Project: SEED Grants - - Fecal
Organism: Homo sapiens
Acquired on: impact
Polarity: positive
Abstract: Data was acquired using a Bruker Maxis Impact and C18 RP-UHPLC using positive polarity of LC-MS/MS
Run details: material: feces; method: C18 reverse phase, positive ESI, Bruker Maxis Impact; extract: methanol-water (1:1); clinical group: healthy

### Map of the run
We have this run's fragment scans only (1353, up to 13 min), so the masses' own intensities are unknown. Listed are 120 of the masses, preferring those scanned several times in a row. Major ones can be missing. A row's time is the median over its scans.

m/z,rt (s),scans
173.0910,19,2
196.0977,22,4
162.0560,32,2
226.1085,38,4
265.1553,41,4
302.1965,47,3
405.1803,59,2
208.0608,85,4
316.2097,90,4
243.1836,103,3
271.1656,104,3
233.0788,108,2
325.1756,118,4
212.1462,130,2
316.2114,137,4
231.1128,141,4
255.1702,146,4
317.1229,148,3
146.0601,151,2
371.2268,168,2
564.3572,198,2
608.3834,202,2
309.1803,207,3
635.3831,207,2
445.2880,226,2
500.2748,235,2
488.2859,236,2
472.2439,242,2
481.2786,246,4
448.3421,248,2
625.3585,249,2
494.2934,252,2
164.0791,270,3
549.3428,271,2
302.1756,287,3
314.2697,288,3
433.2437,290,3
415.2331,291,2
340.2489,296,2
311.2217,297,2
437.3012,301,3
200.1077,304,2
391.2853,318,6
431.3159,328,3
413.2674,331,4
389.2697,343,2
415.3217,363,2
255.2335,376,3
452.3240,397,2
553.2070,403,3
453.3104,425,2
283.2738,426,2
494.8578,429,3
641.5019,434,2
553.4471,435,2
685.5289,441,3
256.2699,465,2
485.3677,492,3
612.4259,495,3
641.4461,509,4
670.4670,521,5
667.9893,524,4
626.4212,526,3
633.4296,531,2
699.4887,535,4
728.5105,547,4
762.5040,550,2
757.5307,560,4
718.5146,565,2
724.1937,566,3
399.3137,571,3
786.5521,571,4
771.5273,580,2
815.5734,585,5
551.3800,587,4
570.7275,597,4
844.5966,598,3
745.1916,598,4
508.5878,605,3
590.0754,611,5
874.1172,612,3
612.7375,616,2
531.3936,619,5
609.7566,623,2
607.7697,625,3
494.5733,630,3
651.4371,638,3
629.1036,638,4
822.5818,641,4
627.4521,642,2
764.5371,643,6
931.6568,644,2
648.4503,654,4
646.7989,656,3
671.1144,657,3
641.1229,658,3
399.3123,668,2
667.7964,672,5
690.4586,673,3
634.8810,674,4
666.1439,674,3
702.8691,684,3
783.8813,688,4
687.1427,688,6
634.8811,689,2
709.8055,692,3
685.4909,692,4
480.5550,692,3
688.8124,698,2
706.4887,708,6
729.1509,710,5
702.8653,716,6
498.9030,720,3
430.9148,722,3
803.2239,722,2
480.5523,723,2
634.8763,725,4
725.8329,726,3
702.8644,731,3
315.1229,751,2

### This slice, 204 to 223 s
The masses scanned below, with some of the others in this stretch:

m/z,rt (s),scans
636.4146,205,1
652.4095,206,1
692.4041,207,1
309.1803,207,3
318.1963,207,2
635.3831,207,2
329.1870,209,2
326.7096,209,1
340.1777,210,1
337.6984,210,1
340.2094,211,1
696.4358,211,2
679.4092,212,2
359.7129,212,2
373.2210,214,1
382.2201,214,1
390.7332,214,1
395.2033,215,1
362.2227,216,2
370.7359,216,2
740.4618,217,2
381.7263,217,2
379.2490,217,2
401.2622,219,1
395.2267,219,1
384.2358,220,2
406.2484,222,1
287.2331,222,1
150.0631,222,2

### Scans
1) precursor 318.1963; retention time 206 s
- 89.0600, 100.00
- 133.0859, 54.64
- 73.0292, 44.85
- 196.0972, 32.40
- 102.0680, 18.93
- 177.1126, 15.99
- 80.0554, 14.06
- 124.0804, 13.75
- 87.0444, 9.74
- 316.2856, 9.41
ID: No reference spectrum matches. Formula: undetermined. Fragments with one fitting formula: 89.0600 C4H9O2+, 87.0444 C4H7O2+, 73.0292 C3H5O2+.

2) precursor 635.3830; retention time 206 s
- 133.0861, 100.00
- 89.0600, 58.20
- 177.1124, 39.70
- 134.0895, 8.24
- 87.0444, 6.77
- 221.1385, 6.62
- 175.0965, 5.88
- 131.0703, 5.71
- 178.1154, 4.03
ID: Likely HO-PEG14-OH, OCCOCCOCCOCCOCCOCCOCCOCCOCCOCCOCCOCCOCCOCCO (C28H58O15, [M+H]+).
Annotated peaks:
221.1385 = C10H21O5+ (piece *CCOCCOCCOCCOCCO)
177.1124 = C8H17O4+ (piece *CCOCCOCCOCCO)
175.0965 = C8H15O4+
133.0861 = C6H13O3+ (piece *CCOCCOCCO)
131.0703 = C6H11O3+
89.0600 = C4H9O2+ (piece *CCOCCO)
87.0444 = C4H7O2+
Possible structures for C28H58O15 [M+H]+ (probability):
HO-PEG14-OH, OCCOCCOCCOCCOCCOCCOCCOCCOCCOCCOCCOCCOCCOCCO 81%
something else 19%

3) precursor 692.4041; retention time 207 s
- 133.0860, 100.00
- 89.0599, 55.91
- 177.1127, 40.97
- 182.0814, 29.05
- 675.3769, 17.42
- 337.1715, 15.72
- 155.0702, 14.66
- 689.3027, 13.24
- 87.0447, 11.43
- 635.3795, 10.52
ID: Composition C30H62NO16+; not identified further.
Annotated peaks:
675.3769 = C30H59O16+ (NH3 lost)
182.0814 = C9H12NO3+
177.1127 = C8H17O4+
155.0702 = C8H11O3+
133.0860 = C6H13O3+
89.0599 = C4H9O2+
87.0447 = C4H7O2+

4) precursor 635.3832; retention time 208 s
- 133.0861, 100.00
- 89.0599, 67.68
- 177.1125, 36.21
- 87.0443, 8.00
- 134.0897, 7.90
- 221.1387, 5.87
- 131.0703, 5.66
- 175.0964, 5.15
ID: Likely HO-PEG14-OH, OCCOCCOCCOCCOCCOCCOCCOCCOCCOCCOCCOCCOCCOCCO (C28H58O15, [M+H]+). Class: Organooxygen compounds.
Annotated peaks:
221.1387 = C10H21O5+ (piece *CCOCCOCCOCCOCCO)
177.1125 = C8H17O4+ (piece *CCOCCOCCOCCO)
175.0964 = C8H15O4+
133.0861 = C6H13O3+ (piece *CCOCCOCCO)
131.0703 = C6H11O3+
89.0599 = C4H9O2+ (piece *CCOCCO)
87.0443 = C4H7O2+
Possible structures for C28H58O15 [M+H]+ (probability):
HO-PEG14-OH, OCCOCCOCCOCCOCCOCCOCCOCCOCCOCCOCCOCCOCCOCCO 82%
something else 18%

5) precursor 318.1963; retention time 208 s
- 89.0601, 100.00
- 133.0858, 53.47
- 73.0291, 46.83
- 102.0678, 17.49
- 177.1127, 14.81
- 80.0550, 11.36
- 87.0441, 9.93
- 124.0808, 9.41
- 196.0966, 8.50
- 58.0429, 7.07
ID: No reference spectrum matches. Formula: undetermined. Fragments with one fitting formula: 89.0601 C4H9O2+, 87.0441 C4H7O2+, 73.0291 C3H5O2+.

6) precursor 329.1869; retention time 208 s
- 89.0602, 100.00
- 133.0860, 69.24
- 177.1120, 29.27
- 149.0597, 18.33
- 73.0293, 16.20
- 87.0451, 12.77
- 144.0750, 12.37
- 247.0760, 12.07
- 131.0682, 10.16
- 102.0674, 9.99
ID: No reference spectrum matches. Formula: undetermined. Fragments with one fitting formula: 89.0602 C4H9O2+, 87.0451 C4H7O2+, 73.0293 C3H5O2+.

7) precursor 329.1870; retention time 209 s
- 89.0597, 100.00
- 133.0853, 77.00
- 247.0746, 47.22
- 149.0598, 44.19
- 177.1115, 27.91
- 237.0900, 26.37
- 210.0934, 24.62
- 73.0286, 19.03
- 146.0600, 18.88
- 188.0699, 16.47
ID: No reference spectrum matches. Formula: undetermined. Fragments with one fitting formula: 89.0597 C4H9O2+, 73.0286 C3H5O2+.

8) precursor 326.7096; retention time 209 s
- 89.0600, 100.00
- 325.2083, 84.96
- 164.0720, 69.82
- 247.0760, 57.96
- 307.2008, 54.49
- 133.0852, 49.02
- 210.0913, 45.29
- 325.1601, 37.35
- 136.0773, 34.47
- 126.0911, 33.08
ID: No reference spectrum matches. Formula: undetermined. Fragments with one fitting formula: 89.0600 C4H9O2+.

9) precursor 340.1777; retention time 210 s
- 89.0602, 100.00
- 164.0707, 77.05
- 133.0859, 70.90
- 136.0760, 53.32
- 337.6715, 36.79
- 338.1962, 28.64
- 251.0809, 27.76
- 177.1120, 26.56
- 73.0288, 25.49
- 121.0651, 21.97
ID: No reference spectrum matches. Tentative formulas, best first: C17H26NO6+ 0.26. Fragments with one fitting formula: 89.0602 C4H9O2+, 73.0288 C3H5O2+.

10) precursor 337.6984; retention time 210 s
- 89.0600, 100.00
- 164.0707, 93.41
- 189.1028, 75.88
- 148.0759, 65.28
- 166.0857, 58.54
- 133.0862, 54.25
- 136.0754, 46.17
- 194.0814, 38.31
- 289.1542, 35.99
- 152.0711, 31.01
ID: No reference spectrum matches. Formula: undetermined. Fragments with one fitting formula: 89.0600 C4H9O2+.

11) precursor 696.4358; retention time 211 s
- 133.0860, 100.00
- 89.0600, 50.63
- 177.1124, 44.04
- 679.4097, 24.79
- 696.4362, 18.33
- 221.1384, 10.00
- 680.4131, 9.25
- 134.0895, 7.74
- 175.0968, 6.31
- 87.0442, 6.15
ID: Likely HO-PEG15-OH, OCCOCCOCCOCCOCCOCCOCCOCCOCCOCCOCCOCCOCCOCCOCCO (C30H62O16, [M+NH4]+). Class: Organooxygen compounds.
Annotated peaks:
696.4362 = precursor
679.4097 = C30H63O16+ (NH3 lost)
221.1384 = C10H21O5+ (piece *CCOCCOCCOCCOCCO)
177.1124 = C8H17O4+ (piece *CCOCCOCCOCCO)
175.0968 = C8H15O4+
133.0860 = C6H13O3+ (piece *CCOCCOCCO)
89.0600 = C4H9O2+ (piece *CCOCCO)
87.0442 = C4H7O2+
Possible structures for C30H62O16 [M+NH4]+ (probability):
HO-PEG15-OH, OCCOCCOCCOCCOCCOCCOCCOCCOCCOCCOCCOCCOCCOCCOCCO 76%
something else 24%

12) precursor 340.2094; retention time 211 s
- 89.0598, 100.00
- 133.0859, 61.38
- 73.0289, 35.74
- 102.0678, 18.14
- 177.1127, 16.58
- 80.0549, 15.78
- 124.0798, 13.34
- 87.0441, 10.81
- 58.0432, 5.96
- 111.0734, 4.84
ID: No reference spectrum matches. Tentative formulas, best first: C18H30NO5+ 0.11. Fragments with one fitting formula: 89.0598 C4H9O2+, 87.0441 C4H7O2+, 73.0289 C3H5O2+.

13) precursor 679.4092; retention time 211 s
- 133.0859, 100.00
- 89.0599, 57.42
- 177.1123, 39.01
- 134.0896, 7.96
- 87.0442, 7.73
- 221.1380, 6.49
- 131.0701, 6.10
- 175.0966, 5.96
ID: Elutes with scan 11, and together they fit one molecule, C30H62O16, as [M+NH4]+ there and [M+H]+ here. [M+H]+ of C30H62O16; best candidate, uncertain: HO-PEG15-OH, OCCOCCOCCOCCOCCOCCOCCOCCOCCOCCOCCOCCOCCOCCOCCO. Class: Organooxygen compounds.
Annotated peaks:
221.1380 = C10H21O5+
177.1123 = C8H17O4+
175.0966 = C8H15O4+
133.0859 = C6H13O3+
131.0701 = C6H11O3+
89.0599 = C4H9O2+
87.0442 = C4H7O2+
Possible structures for C30H62O16 [M+H]+ (probability):
HO-PEG15-OH, OCCOCCOCCOCCOCCOCCOCCOCCOCCOCCOCCOCCOCCOCCOCCO 69%
something else 31%

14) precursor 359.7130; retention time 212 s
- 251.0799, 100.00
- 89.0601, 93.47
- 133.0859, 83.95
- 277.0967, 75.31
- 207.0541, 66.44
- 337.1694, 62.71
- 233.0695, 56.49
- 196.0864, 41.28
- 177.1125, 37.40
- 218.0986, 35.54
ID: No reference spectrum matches. Formula: undetermined. Fragments with one fitting formula: 89.0601 C4H9O2+.

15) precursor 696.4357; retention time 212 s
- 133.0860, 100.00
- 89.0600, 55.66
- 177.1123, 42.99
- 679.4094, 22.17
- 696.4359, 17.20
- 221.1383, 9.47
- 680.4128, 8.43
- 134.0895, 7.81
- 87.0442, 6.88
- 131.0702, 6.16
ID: Likely HO-PEG15-OH, OCCOCCOCCOCCOCCOCCOCCOCCOCCOCCOCCOCCOCCOCCOCCO (C30H62O16, [M+NH4]+). Class: Organooxygen compounds.
Annotated peaks:
696.4359 = precursor
679.4094 = C30H63O16+ (NH3 lost)
221.1383 = C10H21O5+ (piece *CCOCCOCCOCCOCCO)
177.1123 = C8H17O4+ (piece *CCOCCOCCOCCO)
133.0860 = C6H13O3+ (piece *CCOCCOCCO)
131.0702 = C6H11O3+
89.0600 = C4H9O2+ (piece *CCOCCO)
87.0442 = C4H7O2+
Possible structures for C30H62O16 [M+NH4]+ (probability):
HO-PEG15-OH, OCCOCCOCCOCCOCCOCCOCCOCCOCCOCCOCCOCCOCCOCCOCCO 76%
something else 24%

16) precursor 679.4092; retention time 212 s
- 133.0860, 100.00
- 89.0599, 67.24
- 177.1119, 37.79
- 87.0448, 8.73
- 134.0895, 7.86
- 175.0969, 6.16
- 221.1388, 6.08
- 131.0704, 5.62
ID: Appears at about the same time as scan 11, and together they fit one molecule, C30H62O16, as [M+NH4]+ there and [M+H]+ here. [M+H]+ of C30H62O16; best candidate, uncertain: HO-PEG15-OH, OCCOCCOCCOCCOCCOCCOCCOCCOCCOCCOCCOCCOCCOCCOCCO. Class: Organooxygen compounds.
Annotated peaks:
221.1388 = C10H21O5+
177.1119 = C8H17O4+
175.0969 = C8H15O4+
133.0860 = C6H13O3+
131.0704 = C6H11O3+
89.0599 = C4H9O2+
87.0448 = C4H7O2+
Possible structures for C30H62O16 [M+H]+ (probability):
HO-PEG15-OH, OCCOCCOCCOCCOCCOCCOCCOCCOCCOCCOCCOCCOCCOCCOCCO 69%
something else 31%

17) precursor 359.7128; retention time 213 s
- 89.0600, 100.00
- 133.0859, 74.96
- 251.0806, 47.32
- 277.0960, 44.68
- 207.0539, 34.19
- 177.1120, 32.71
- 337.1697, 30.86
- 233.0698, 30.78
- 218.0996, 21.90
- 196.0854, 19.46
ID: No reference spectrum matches. Formula: undetermined. Fragments with one fitting formula: 89.0600 C4H9O2+.

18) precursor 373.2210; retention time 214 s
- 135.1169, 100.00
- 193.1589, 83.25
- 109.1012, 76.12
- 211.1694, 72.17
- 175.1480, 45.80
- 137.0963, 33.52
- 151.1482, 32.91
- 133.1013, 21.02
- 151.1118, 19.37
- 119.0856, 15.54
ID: Likely formula C19H32O7 ([M+H]+, ion C19H33O7+). Class: Fatty Acyls.
Annotated peaks:
211.1694 = C13H23O2+ (C6H10O5 lost)
193.1589 = C13H21O+ (C6H12O6 lost)
175.1480 = C13H19+ (C6H14O7 lost)
151.1482 = C11H19+
151.1118 = C10H15O+
137.0963 = C9H13O+
135.1169 = C10H15+
133.1013 = C10H13+
119.0856 = C9H11+
109.1012 = C8H13+
Possible structures for C19H32O7 [M+H]+ (probability):
CC1=CC(=O)CC(C)(C)C1CCC(C)OC1OC(CO)C(O)C(O)C1O 12%
something else 88%

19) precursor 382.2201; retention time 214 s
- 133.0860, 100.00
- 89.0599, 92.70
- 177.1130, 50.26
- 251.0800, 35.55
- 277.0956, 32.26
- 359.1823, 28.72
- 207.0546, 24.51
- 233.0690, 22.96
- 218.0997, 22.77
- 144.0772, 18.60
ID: Likely formula C20H31NO6 ([M+H]+, ion C20H32NO6+). A better scan would help confirm this.
Annotated peaks:
177.1130 = C8H17O4+
133.0860 = C6H13O3+
89.0599 = C4H9O2+
Possible structures for C20H31NO6 [M+H]+ (probability):
O=C(O)CCCCCCCCCCC(=O)NCC(O)c1ccc(O)c(O)c1 (in silico) 16%
something else 84%

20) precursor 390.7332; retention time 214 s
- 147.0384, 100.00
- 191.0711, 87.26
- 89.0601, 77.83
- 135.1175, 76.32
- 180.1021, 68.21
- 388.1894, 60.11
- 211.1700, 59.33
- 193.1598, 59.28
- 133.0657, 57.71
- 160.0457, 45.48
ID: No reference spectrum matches. Formula: undetermined. Fragments with one fitting formula: 89.0601 C4H9O2+.

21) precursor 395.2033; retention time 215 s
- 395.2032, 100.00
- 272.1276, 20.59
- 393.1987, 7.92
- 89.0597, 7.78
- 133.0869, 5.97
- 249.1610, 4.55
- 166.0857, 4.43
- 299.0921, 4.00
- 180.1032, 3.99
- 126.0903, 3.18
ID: Appears at about the same time as scan 18, and the two masses fit one molecule, C19H32O7, as [M+H]+ there and [M+Na]+ here. Tentatively Megastigm-5-en-4-one 9-glucoside, CC1=C(CCC(C)OC2OC(CO)C(O)C(O)C2O)C(C)(C)CCC1=O or a related isomer (C19H32O7, [M+Na]+). Class: Fatty Acyls. This ion alone may not settle the call.
Annotated peaks:
133.0869 = C6H13O3+
89.0597 = C4H9O2+

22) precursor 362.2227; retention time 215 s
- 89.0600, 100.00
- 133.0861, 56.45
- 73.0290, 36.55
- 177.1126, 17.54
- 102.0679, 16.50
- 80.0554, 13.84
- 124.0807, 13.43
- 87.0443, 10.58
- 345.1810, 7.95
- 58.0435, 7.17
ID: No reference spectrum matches. Formula: undetermined. Fragments with one fitting formula: 89.0600 C4H9O2+, 87.0443 C4H7O2+, 73.0290 C3H5O2+.

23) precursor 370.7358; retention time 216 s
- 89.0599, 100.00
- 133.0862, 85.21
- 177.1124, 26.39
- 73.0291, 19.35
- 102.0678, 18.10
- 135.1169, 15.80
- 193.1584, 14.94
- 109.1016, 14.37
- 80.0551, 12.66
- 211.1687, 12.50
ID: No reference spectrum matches. Formula: undetermined. Fragments with one fitting formula: 89.0599 C4H9O2+, 73.0291 C3H5O2+.

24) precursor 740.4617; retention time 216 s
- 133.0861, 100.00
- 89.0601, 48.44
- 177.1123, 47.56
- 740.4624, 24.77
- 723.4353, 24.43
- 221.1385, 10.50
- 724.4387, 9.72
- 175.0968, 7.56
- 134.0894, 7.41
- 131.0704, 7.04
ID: [M+NH4]+ of C32H66O17; best candidate, uncertain: HO-PEG16-OH, OCCOCCOCCOCCOCCOCCOCCOCCOCCOCCOCCOCCOCCOCCOCCOCCO. Class: Organooxygen compounds.
Annotated peaks:
740.4624 = precursor
723.4353 = C32H67O17+ (NH3 lost)
221.1385 = C10H21O5+
177.1123 = C8H17O4+
175.0968 = C8H15O4+
133.0861 = C6H13O3+
131.0704 = C6H11O3+
89.0601 = C4H9O2+
Possible structures for C32H66O17 [M+NH4]+ (probability):
HO-PEG16-OH, OCCOCCOCCOCCOCCOCCOCCOCCOCCOCCOCCOCCOCCOCCOCCOCCO 69%
something else 31%

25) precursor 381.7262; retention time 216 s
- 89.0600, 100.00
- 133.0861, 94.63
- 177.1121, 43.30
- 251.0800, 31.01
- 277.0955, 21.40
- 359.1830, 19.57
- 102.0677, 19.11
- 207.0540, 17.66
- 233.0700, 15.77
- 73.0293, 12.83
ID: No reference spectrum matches. Formula: undetermined. Fragments with one fitting formula: 89.0600 C4H9O2+, 73.0293 C3H5O2+.

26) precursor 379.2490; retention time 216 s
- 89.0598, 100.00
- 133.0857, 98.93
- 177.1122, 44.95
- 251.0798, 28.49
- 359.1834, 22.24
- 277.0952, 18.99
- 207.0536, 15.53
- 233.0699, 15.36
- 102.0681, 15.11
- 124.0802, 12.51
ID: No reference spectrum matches. Formula: undetermined. Fragments with one fitting formula: 89.0598 C4H9O2+.

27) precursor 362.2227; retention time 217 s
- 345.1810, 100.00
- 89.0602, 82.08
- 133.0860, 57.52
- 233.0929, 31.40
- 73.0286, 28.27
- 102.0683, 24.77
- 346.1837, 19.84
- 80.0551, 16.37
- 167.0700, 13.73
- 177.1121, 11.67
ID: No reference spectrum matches. Formula: undetermined. Fragments with one fitting formula: 89.0602 C4H9O2+, 73.0286 C3H5O2+.

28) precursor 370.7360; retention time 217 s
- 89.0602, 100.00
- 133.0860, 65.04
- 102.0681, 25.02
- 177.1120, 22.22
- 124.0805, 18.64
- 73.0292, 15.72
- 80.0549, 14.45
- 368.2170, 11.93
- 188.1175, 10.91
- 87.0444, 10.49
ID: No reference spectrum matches. Formula: undetermined. Fragments with one fitting formula: 89.0602 C4H9O2+, 87.0444 C4H7O2+, 73.0292 C3H5O2+.

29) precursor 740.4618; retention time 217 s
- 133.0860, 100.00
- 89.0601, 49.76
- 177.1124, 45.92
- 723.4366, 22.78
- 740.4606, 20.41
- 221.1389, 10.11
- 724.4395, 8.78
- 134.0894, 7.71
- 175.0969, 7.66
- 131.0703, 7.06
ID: [M+NH4]+ of C32H66O17; best candidate, uncertain: HO-PEG16-OH, OCCOCCOCCOCCOCCOCCOCCOCCOCCOCCOCCOCCOCCOCCOCCOCCO.
Annotated peaks:
740.4606 = precursor
723.4366 = C32H67O17+ (NH3 lost)
221.1389 = C10H21O5+
177.1124 = C8H17O4+
175.0969 = C8H15O4+
133.0860 = C6H13O3+
131.0703 = C6H11O3+
89.0601 = C4H9O2+
Possible structures for C32H66O17 [M+NH4]+ (probability):
HO-PEG16-OH, OCCOCCOCCOCCOCCOCCOCCOCCOCCOCCOCCOCCOCCOCCOCCOCCO 69%
something else 31%

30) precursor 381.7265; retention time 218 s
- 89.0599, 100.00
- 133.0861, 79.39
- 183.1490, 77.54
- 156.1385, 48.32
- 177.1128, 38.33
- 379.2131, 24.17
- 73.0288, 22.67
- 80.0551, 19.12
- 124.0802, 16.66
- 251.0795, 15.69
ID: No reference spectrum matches. Formula: undetermined. Fragments with one fitting formula: 89.0599 C4H9O2+, 73.0288 C3H5O2+.

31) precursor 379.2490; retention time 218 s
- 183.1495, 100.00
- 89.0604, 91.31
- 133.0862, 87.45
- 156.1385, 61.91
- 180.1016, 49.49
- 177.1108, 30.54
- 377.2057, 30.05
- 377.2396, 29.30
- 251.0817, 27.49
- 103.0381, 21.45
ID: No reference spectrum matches. Formula: undetermined. Fragments with one fitting formula: 103.0381 C4H7O3+, 89.0604 C4H9O2+.

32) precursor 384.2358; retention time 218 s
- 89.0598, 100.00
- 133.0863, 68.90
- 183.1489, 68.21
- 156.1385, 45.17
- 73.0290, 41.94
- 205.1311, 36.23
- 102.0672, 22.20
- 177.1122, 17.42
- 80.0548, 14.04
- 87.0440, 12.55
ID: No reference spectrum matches. Formula: undetermined. Fragments with one fitting formula: 89.0598 C4H9O2+, 87.0440 C4H7O2+, 73.0290 C3H5O2+.

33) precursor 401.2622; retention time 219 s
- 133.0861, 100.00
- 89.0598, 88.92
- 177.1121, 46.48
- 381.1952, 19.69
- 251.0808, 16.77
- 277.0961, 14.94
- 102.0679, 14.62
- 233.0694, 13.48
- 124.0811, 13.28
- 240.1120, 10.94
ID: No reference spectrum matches. Formula: undetermined. Fragments with one fitting formula: 89.0598 C4H9O2+.

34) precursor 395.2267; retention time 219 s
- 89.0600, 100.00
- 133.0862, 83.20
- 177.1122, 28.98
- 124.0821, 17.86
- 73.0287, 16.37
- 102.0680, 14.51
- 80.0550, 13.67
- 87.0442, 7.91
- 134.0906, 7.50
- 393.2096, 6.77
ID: Reads as magnesium adduct ion (MgC18H33N3O5+).

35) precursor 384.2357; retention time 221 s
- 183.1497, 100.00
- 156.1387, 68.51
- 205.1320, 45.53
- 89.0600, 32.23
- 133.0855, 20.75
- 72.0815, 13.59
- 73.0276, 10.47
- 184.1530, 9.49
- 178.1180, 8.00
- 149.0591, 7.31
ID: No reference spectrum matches. Formula: undetermined. Fragments with one fitting formula: 89.0600 C4H9O2+, 73.0276 C3H5O2+, 72.0815 C4H10N+.

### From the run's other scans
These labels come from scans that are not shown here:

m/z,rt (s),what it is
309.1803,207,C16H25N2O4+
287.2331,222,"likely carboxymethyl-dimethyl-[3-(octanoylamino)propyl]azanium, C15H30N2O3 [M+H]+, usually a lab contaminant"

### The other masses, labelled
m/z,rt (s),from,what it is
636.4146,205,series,"probably a PEG-type polymer or detergent, one of a series 44.026 Da apart in neutral mass"
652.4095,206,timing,"probably [M+NH4]+ of the molecule that gives 635.3831 (likely HO-PEG14-OH), usually a lab contaminant"
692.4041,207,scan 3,"C30H62NO16+, in a PEG-type series, so probably a contaminant"
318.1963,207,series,"probably a PEG-type polymer or detergent, one of a series 44.026 Da apart in neutral mass"
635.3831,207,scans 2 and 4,"likely HO-PEG14-OH, C28H58O15 [M+H]+, usually a lab contaminant"
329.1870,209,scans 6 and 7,unknown
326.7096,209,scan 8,unknown
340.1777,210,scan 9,unknown
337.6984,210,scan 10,unknown
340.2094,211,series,"probably a PEG-type polymer or detergent, one of a series 44.026 Da apart in neutral mass"
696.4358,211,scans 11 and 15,"likely HO-PEG15-OH, C30H62O16 [M+NH4]+, usually a lab contaminant"
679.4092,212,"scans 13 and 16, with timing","probably [M+H]+ of the molecule that gives 696.4358 (likely HO-PEG15-OH), usually a lab contaminant"
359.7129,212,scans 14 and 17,unknown
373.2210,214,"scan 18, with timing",probably [M+H]+ of the molecule that gives 395.2033 (tentatively Megastigm-5-en-4-one 9-glucoside or an isomer)
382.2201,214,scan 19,probably C20H31NO6 [M+H]+
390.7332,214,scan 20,unknown
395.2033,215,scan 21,"tentatively Megastigm-5-en-4-one 9-glucoside or an isomer, C19H32O7 [M+Na]+"
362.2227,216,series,"probably a PEG-type polymer or detergent, one of a series 44.026 Da apart in neutral mass"
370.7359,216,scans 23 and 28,unknown
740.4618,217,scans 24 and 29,"tentatively HO-PEG16-OH, C32H66O17 [M+NH4]+, usually a lab contaminant"
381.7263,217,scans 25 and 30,unknown
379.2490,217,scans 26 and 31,unknown
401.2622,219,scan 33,unknown
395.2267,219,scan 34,probably a magnesium adduct ion
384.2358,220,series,"probably a PEG-type polymer or detergent, one of a series 44.026 Da apart in neutral mass"
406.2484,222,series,"probably a PEG-type polymer or detergent, one of a series 44.026 Da apart in neutral mass"
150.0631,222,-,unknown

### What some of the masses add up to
- At 207 s, 2 masses probably come from one molecule, likely HO-PEG14-OH (C28H58O15), usually a lab contaminant: 635.3831 [M+H]+ and 652.4095 [M+NH4]+.
- At 211 s, 2 masses probably come from one molecule, likely HO-PEG15-OH (C30H62O16), usually a lab contaminant: 696.4358 [M+NH4]+ and 679.4092 [M+H]+.
- At 215 s, 2 masses probably come from one molecule, tentatively Megastigm-5-en-4-one 9-glucoside or an isomer (C19H32O7): 395.2033 [M+Na]+ and 373.2210 [M+H]+.